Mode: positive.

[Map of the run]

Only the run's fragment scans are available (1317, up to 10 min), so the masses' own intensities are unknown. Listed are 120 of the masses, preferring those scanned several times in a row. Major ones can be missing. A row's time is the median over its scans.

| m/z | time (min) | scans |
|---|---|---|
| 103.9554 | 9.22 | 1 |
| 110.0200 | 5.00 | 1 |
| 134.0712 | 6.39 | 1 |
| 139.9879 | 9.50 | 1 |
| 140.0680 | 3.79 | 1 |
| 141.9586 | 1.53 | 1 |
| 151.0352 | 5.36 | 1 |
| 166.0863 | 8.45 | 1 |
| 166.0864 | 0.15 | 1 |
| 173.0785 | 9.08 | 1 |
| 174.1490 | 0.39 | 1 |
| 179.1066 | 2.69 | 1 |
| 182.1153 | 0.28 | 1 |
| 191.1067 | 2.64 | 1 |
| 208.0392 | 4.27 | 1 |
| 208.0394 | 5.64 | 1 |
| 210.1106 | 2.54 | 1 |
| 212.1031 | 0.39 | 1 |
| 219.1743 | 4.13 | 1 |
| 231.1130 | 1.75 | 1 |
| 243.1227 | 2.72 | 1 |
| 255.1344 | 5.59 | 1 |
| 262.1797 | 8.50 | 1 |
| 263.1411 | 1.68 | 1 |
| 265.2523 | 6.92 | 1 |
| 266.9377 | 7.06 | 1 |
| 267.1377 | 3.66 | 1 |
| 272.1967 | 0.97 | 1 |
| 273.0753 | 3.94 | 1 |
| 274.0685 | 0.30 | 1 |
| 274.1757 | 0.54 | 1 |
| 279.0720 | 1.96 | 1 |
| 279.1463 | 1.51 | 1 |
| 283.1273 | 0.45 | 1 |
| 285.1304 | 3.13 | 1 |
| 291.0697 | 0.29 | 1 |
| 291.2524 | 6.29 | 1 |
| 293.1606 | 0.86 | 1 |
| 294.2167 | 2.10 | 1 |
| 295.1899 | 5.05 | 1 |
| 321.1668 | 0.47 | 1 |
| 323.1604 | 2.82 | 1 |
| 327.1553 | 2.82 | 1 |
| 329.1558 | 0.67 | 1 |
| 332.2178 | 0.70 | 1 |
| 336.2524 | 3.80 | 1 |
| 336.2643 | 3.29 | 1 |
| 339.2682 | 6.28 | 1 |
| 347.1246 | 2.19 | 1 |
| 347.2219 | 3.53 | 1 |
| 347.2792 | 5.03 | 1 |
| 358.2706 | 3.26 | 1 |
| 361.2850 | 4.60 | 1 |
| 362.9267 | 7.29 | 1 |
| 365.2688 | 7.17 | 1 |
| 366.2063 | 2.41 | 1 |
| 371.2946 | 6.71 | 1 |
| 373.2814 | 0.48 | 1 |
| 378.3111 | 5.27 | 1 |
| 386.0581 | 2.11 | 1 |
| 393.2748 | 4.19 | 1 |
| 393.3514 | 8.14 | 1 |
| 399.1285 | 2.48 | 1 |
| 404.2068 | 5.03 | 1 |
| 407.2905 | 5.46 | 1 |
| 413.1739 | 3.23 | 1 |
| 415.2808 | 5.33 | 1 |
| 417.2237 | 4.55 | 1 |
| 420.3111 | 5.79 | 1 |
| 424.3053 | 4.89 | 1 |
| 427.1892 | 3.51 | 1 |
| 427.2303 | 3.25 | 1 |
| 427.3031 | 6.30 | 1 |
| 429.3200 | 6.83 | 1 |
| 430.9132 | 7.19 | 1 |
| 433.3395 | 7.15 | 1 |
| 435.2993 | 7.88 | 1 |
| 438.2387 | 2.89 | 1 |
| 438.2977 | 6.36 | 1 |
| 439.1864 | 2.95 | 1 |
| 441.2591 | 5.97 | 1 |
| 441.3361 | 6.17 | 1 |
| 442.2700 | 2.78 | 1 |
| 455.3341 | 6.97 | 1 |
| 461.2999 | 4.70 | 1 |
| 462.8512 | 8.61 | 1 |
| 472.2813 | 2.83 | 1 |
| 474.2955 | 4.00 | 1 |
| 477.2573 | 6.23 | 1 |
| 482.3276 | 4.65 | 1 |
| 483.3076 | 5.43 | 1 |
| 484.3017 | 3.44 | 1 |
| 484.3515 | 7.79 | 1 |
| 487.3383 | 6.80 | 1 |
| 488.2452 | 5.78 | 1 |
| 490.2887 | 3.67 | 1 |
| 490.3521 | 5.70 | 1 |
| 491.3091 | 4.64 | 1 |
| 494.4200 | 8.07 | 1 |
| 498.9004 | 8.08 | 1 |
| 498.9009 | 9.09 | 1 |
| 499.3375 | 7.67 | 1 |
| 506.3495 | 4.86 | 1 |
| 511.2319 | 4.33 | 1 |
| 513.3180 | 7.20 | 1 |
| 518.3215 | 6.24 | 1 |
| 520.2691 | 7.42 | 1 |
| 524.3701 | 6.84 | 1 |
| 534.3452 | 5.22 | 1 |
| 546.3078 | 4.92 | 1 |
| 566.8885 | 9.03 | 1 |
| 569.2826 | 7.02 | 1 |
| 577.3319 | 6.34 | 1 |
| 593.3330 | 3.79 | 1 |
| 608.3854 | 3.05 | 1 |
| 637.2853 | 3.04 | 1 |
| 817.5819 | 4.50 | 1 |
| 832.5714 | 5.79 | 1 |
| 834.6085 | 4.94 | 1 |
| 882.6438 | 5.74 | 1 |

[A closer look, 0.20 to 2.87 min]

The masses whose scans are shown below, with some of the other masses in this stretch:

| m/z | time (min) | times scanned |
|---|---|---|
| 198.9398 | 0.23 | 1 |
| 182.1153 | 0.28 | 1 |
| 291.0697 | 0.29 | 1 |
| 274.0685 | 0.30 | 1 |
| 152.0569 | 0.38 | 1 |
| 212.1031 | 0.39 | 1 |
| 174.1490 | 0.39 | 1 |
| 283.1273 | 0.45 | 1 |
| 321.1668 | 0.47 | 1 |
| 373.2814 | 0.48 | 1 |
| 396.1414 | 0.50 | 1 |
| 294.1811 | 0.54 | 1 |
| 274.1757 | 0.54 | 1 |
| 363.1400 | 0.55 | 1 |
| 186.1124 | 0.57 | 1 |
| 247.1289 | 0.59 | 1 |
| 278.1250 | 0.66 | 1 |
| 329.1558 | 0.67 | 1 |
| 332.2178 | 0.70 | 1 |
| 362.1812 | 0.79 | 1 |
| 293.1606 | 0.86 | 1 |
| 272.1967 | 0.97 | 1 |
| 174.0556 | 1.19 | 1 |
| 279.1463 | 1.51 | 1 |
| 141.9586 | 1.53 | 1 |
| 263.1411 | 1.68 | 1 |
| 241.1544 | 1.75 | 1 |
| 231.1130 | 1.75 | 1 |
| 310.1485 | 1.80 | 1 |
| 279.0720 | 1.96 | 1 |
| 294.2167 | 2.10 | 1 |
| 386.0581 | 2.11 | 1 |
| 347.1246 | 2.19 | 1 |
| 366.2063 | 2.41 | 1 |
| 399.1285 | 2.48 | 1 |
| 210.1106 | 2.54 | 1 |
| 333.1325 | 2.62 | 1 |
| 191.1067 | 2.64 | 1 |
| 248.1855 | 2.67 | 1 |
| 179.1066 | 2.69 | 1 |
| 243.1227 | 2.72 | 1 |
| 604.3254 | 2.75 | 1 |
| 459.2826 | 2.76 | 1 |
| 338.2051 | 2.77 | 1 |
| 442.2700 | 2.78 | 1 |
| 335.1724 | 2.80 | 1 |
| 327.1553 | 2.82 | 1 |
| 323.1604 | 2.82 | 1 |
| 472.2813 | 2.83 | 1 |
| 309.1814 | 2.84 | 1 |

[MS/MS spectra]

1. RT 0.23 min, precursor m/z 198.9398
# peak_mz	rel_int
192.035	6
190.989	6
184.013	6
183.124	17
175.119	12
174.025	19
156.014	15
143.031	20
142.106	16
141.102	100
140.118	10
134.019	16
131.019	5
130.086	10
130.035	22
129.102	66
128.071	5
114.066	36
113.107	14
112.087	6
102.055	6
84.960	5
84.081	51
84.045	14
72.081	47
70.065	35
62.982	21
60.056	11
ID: No annotation.

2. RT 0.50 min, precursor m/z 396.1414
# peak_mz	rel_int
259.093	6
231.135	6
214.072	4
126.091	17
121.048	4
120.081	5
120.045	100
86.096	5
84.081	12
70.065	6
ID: Fragments with one fitting formula: 120.081 C8H10N+, 86.096 C5H12N+, 84.081 C5H10N+, 70.065 C4H8N+.

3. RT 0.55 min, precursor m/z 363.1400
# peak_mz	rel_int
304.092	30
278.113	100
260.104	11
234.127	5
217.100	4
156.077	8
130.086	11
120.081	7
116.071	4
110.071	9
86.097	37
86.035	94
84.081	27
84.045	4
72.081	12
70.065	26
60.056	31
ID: Fragments with one fitting formula: 130.086 C6H12NO2+, 120.081 C8H10N+, 110.071 C5H8N3+, 86.097 C5H12N+, 84.081 C5H10N+, 72.081 C4H10N+, 70.065 C4H8N+.

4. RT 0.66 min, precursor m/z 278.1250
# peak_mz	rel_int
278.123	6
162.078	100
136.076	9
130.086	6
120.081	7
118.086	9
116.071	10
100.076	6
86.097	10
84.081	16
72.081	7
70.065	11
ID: Tentative composition C12H16N5O3+. Estimated probability 0.55.
Annotated peaks:
- 70.065 C4H8N+
- 72.081 C4H10N+
- 84.081 C5H10N+
- 86.097 C5H12N+
- 100.076 C5H10NO+
- 116.071 C5H10NO2+
- 118.086 C5H12NO2+
- 120.081 C8H10N+
- 130.086 C6H12NO2+
- 136.076 C8H10NO+
- 162.078 C7H8N5+
- 278.123 C12H16N5O3+ (precursor)

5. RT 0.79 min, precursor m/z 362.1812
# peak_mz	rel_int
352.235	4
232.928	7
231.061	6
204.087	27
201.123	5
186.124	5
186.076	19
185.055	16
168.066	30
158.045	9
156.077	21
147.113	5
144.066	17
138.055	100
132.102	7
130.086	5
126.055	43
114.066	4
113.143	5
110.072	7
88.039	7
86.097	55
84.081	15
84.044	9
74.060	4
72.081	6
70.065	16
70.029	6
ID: Tentative composition C16H28NO8+. Estimated probability 0.57.
Annotated peaks:
- 70.029 C3H4NO+
- 70.065 C4H8N+
- 72.081 C4H10N+
- 74.060 C3H8NO+
- 84.044 C4H6NO+
- 84.081 C5H10N+
- 86.097 C5H12N+
- 88.039 C3H6NO2+
- 126.055 C6H8NO2+
- 130.086 C6H12NO2+
- 132.102 C6H14NO2+
- 138.055 C7H8NO2+
- 144.066 C6H10NO3+
- 158.045 C6H8NO4+
- 168.066 C8H10NO3+
- 186.076 C8H12NO4+
- 204.087 C8H14NO5+

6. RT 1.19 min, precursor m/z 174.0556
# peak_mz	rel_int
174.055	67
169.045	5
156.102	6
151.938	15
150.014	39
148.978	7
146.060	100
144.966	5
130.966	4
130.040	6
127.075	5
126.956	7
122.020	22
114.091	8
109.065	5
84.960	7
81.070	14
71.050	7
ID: Likely formula C10H7NO2 ([M+H]+, ion C10H8NO2+). Estimated probability 0.85.
Annotated peaks:
- 146.060 C9H8NO+ (loss of CO)
- 174.055 C10H8NO2+ (precursor)

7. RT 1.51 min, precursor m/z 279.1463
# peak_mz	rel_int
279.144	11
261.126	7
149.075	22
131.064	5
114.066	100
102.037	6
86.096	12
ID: Tentative composition C13H19N4O3+. Estimated probability 0.69.
Annotated peaks:
- 86.096 C5H12N+
- 114.066 C4H8N3O+
- 279.144 C13H19N4O3+ (precursor)

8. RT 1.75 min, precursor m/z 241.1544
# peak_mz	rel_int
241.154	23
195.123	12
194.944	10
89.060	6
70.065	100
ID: Tentative composition C12H21N2O3+. Estimated probability 0.83. Class: Carboxylic acids and derivatives.
Annotated peaks:
- 70.065 C4H8N+
- 241.154 C12H21N2O3+ (precursor)

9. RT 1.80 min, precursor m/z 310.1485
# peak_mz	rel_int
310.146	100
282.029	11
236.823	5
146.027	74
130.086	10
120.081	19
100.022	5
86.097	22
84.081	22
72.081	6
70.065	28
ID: Tentative composition C16H24NO3S+. A better scan would help confirm this. Estimated probability 0.67.
Annotated peaks:
- 70.065 C4H8N+
- 72.081 C4H10N+
- 84.081 C5H10N+
- 86.097 C5H12N+
- 100.022 C4H6NS+
- 120.081 C8H10N+
- 130.086 C6H12NO2+
- 146.027 C5H8NO2S+
- 310.146 C16H24NO3S+ (precursor)
Structure candidates for C16H23NO3S [M+H]+, most likely first:
- CCC(C)(C)c1ccc(OCC2NC(C(=O)O)CS2)cc1 0.15
- Cc1ccc(C(C)(C)C)c(OCC2NC(C(=O)O)CS2)c1 0.03
- other 0.82

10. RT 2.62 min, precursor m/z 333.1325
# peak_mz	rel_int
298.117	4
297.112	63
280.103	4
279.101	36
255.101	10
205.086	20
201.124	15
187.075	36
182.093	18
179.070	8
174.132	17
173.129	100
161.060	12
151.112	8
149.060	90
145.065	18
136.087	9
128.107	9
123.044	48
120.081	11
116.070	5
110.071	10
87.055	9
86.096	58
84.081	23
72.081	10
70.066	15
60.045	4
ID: Losses from the precursor: 2 H2O to 297.112, 3 H2O to 279.101, C6H10O4 to 187.075. Fragments with one fitting formula: 173.129 C8H17N2O2+, 151.112 C10H15O+, 136.087 C7H10N3+, 123.044 C7H7O2+, 120.081 C8H10N+, 110.071 C5H8N3+, 87.055 C3H7N2O+, 86.096 C5H12N+, 84.081 C5H10N+, 72.081 C4H10N+, 70.066 C4H8N+.

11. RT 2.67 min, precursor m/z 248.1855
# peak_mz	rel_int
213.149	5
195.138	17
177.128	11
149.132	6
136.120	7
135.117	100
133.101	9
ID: Ion formula C12H26NO4+; adduct and structure open. Estimated probability 0.99.
Annotated peaks:
- 133.101 C10H13+
- 135.117 C10H15+
- 149.132 C11H17+
- 177.128 C12H17O+
- 195.138 C12H19O2+ (loss of 2 H2O + NH3)
- 213.149 C12H21O3+ (loss of H2O + NH3)

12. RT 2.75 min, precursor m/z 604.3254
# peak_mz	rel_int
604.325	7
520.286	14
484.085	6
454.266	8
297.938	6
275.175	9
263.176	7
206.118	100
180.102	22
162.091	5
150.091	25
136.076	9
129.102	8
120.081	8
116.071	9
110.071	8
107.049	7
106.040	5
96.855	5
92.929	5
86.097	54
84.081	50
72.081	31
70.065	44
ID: Tentative composition C31H46N3O9+. Estimated probability 0.59.
Annotated peaks:
- 70.065 C4H8N+
- 72.081 C4H10N+
- 84.081 C5H10N+
- 86.097 C5H12N+
- 106.040 C5H4N3+
- 107.049 C7H7O+
- 110.071 C5H8N3+
- 116.071 C5H10NO2+
- 120.081 C8H10N+
- 129.102 C6H13N2O+
- 136.076 C8H10NO+
- 150.091 C9H12NO+
- 162.091 C10H12NO+
- 180.102 C10H14NO2+
- 206.118 C12H16NO2+
- 263.176 C15H23N2O2+
- 275.175 C16H23N2O2+
- 604.325 C31H46N3O9+ (precursor)
Structure candidates for C31H45N3O9 [M+H]+, most likely first:
- O=C(CCc1ccc(O)cc1)NCCCN(CCCCNCC(=O)C(O)C(O)C(O)CO)C(=O)CCc1ccc(O)cc1 (in silico) 0.14
- other 0.86

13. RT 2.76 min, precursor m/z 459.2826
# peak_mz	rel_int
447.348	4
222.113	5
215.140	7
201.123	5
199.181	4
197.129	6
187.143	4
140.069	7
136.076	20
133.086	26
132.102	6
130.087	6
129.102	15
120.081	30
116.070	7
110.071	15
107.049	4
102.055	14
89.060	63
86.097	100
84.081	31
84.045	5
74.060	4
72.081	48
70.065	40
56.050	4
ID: Likely formula C21H38N4O7 ([M+H]+, ion C21H39N4O7+). A better scan would help confirm this. Estimated probability 0.89.
Annotated peaks:
- 56.050 C3H6N+
- 70.065 C4H8N+
- 72.081 C4H10N+
- 74.060 C3H8NO+
- 84.045 C4H6NO+
- 84.081 C5H10N+
- 86.097 C5H12N+
- 89.060 C4H9O2+
- 102.055 C4H8NO2+
- 107.049 C7H7O+
- 110.071 C5H8N3+
- 116.070 C5H10NO2+
- 120.081 C8H10N+
- 129.102 C6H13N2O+
- 130.087 C6H12NO2+
- 132.102 C6H14NO2+
- 133.086 C6H13O3+
- 136.076 C8H10NO+
- 187.143 C9H19N2O2+
- 197.129 C10H17N2O2+
- 199.181 C11H23N2O+
- 201.123 C9H17N2O3+
- 215.140 C10H19N2O3+
- 222.113 C12H16NO3+

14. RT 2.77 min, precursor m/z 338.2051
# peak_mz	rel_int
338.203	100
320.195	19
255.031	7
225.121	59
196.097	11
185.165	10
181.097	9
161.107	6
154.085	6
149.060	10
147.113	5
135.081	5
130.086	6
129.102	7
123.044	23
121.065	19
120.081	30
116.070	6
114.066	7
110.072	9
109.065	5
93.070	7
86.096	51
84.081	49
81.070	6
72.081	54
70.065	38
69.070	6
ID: Losses from the precursor: H2O to 320.195. Fragments with one fitting formula: 135.081 C9H11O+, 123.044 C7H7O2+, 121.065 C8H9O+, 120.081 C8H10N+, 116.070 C5H10NO2+, 114.066 C4H8N3O+, 109.065 C7H9O+, 93.070 C7H9+, 86.096 C5H12N+, 84.081 C5H10N+, 81.070 C6H9+, 72.081 C4H10N+, 70.065 C4H8N+, 69.070 C5H9+. Candidate ion formulas, none certain: C15H29N3NaO4+, score 0.11.

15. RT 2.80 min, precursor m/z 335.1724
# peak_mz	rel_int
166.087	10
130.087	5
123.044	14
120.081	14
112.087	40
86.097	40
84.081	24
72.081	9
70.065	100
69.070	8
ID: Tentative composition C16H23N4O4+. Estimated probability 0.66.
Annotated peaks:
- 69.070 C5H9+
- 70.065 C4H8N+
- 72.081 C4H10N+
- 84.081 C5H10N+
- 86.097 C5H12N+
- 112.087 C5H10N3+
- 120.081 C8H10N+
- 123.044 C7H7O2+
- 130.087 C6H12NO2+
- 166.087 C9H12NO2+

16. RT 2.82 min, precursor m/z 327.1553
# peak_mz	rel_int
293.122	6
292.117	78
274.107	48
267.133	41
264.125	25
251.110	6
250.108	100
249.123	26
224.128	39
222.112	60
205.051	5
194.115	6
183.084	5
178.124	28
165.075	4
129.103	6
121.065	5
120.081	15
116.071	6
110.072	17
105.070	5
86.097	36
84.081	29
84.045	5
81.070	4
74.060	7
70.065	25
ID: Tentative composition C15H23N2O6+. Estimated probability 0.52.
Annotated peaks:
- 70.065 C4H8N+
- 74.060 C3H8NO+
- 81.070 C6H9+
- 84.045 C4H6NO+
- 84.081 C5H10N+
- 86.097 C5H12N+
- 105.070 C8H9+
- 116.071 C5H10NO2+
- 120.081 C8H10N+
- 121.065 C8H9O+
- 129.103 C6H13N2O+
- 178.124 C11H16NO+
- 222.112 C12H16NO3+
- 224.128 C12H18NO3+
- 249.123 C13H17N2O3+ (loss of C2H6O3)
- 250.108 C13H16NO4+ (loss of C2H7NO2)
- 264.125 C14H18NO4+ (loss of CH5NO2)
- 267.133 C13H19N2O4+ (loss of C2H4O2)
- 274.107 C15H16NO4+ (loss of 2 H2O + NH3)
- 292.117 C15H18NO5+ (loss of H2O + NH3)

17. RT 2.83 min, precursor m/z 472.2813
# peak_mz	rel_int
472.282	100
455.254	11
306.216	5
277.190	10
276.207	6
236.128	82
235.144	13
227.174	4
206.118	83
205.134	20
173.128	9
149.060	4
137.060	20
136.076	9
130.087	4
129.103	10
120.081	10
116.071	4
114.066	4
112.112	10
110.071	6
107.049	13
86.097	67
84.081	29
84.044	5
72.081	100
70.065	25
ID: Likely formula C26H37N3O5 ([M+H]+, ion C26H38N3O5+). Estimated probability 0.87. Class: Phenols. A better scan would help confirm this.
Annotated peaks:
- 70.065 C4H8N+
- 72.081 C4H10N+
- 84.044 C4H6NO+
- 84.081 C5H10N+
- 86.097 C5H12N+
- 107.049 C7H7O+
- 110.071 C5H8N3+
- 112.112 C7H14N+
- 114.066 C4H8N3O+
- 116.071 C5H10NO2+
- 120.081 C8H10N+
- 129.103 C6H13N2O+
- 130.087 C6H12NO2+
- 136.076 C8H10NO+
- 137.060 C8H9O2+
- 149.060 C9H9O2+
- 173.128 C8H17N2O2+
- 205.134 C12H17N2O+
- 206.118 C12H16NO2+
- 235.144 C13H19N2O2+
- 236.128 C13H18NO3+
- 276.207 C16H26N3O+
- 277.190 C16H25N2O2+
- 306.216 C17H28N3O2+
- 455.254 C26H35N2O5+ (loss of NH3)
- 472.282 C26H38N3O5+ (precursor)
Structure candidates for C26H37N3O5 [M+H]+, most likely first:
- COc1cc(CCC(=O)NCCCN(CCCCN)C(=O)CCc2ccc(O)cc2)ccc1O (in silico) 0.10
- COc1cc(CCC(=O)N(CCCCN)CCCNC(=O)CCc2ccc(O)cc2)ccc1O (in silico) 0.04
- other 0.86

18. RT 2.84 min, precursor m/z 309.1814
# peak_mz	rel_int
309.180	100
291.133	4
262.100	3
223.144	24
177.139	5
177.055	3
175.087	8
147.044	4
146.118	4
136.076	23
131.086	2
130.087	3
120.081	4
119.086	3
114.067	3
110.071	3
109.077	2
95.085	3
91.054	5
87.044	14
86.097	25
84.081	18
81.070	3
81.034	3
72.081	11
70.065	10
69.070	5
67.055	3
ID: Likely formula C16H24N2O4 ([M+H]+, ion C16H25N2O4+). Estimated probability 0.78. Class: Carboxylic acids and derivatives.
Annotated peaks:
- 67.055 C5H7+
- 69.070 C5H9+
- 70.065 C4H8N+
- 72.081 C4H10N+
- 81.034 C5H5O+
- 81.070 C6H9+
- 84.081 C5H10N+
- 86.097 C5H12N+
- 87.044 C4H7O2+
- 91.054 C7H7+
- 95.085 C7H11+
- 109.077 C6H9N2+
- 119.086 C9H11+
- 120.081 C8H10N+
- 130.087 C6H12NO2+
- 131.086 C10H11+
- 136.076 C8H10NO+
- 146.118 C7H16NO2+
- 147.044 C9H7O2+
- 175.087 C10H11N2O+
- 177.055 C10H9O3+
- 177.139 C11H17N2+
- 223.144 C12H19N2O2+ (loss of C4H6O2)
- 309.180 C16H25N2O4+ (precursor)

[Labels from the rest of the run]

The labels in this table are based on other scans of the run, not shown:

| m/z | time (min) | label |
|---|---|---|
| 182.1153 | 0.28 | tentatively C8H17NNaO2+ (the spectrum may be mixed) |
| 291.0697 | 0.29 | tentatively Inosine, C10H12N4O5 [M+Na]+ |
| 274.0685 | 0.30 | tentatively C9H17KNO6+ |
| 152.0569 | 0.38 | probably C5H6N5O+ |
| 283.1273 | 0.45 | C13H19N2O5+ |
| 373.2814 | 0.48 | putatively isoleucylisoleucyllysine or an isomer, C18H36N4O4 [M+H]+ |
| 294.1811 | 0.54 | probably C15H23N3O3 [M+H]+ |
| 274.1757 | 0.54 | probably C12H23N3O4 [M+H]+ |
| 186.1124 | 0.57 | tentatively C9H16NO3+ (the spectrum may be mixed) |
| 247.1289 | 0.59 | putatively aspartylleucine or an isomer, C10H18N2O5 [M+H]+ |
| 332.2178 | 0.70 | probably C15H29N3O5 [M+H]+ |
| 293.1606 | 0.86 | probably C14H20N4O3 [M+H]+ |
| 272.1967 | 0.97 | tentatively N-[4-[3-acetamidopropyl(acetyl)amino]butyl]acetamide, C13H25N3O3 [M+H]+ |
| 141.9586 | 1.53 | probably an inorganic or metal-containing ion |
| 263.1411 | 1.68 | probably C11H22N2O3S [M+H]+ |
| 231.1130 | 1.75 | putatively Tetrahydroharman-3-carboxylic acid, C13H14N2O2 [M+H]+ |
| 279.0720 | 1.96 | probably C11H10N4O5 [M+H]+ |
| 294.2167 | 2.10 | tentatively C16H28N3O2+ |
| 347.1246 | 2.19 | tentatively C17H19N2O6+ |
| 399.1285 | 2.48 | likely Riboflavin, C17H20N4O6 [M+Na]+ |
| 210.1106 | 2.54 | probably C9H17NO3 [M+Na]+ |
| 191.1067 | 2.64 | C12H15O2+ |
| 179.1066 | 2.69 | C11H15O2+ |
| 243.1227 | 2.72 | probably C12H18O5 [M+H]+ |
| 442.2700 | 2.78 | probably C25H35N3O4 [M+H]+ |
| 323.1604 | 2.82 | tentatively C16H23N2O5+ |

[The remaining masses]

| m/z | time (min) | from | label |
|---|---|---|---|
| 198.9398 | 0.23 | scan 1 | unknown |
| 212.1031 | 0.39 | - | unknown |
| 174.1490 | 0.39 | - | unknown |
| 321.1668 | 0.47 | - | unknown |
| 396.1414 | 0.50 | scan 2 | unknown |
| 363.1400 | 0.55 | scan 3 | unknown |
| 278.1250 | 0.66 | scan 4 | tentatively C12H16N5O3+ |
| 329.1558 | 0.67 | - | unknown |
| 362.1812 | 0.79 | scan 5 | tentatively C16H28NO8+ |
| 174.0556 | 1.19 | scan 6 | probably C10H7NO2 [M+H]+ |
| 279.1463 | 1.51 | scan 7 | tentatively C13H19N4O3+ |
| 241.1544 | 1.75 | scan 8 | tentatively C12H21N2O3+ |
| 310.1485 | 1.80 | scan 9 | tentatively C16H24NO3S+ |
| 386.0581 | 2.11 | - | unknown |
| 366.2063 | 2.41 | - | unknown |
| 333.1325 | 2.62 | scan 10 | unknown |
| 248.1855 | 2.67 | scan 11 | C12H26NO4+ |
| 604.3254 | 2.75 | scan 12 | tentatively C31H46N3O9+ |
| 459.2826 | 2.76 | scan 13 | probably C21H38N4O7 [M+H]+ |
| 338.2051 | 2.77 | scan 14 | unknown |
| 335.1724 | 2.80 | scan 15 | tentatively C16H23N4O4+ |
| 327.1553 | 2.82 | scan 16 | tentatively C15H23N2O6+ |
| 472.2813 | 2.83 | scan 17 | probably C26H37N3O5 [M+H]+ |
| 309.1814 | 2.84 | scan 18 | probably C16H24N2O4 [M+H]+ |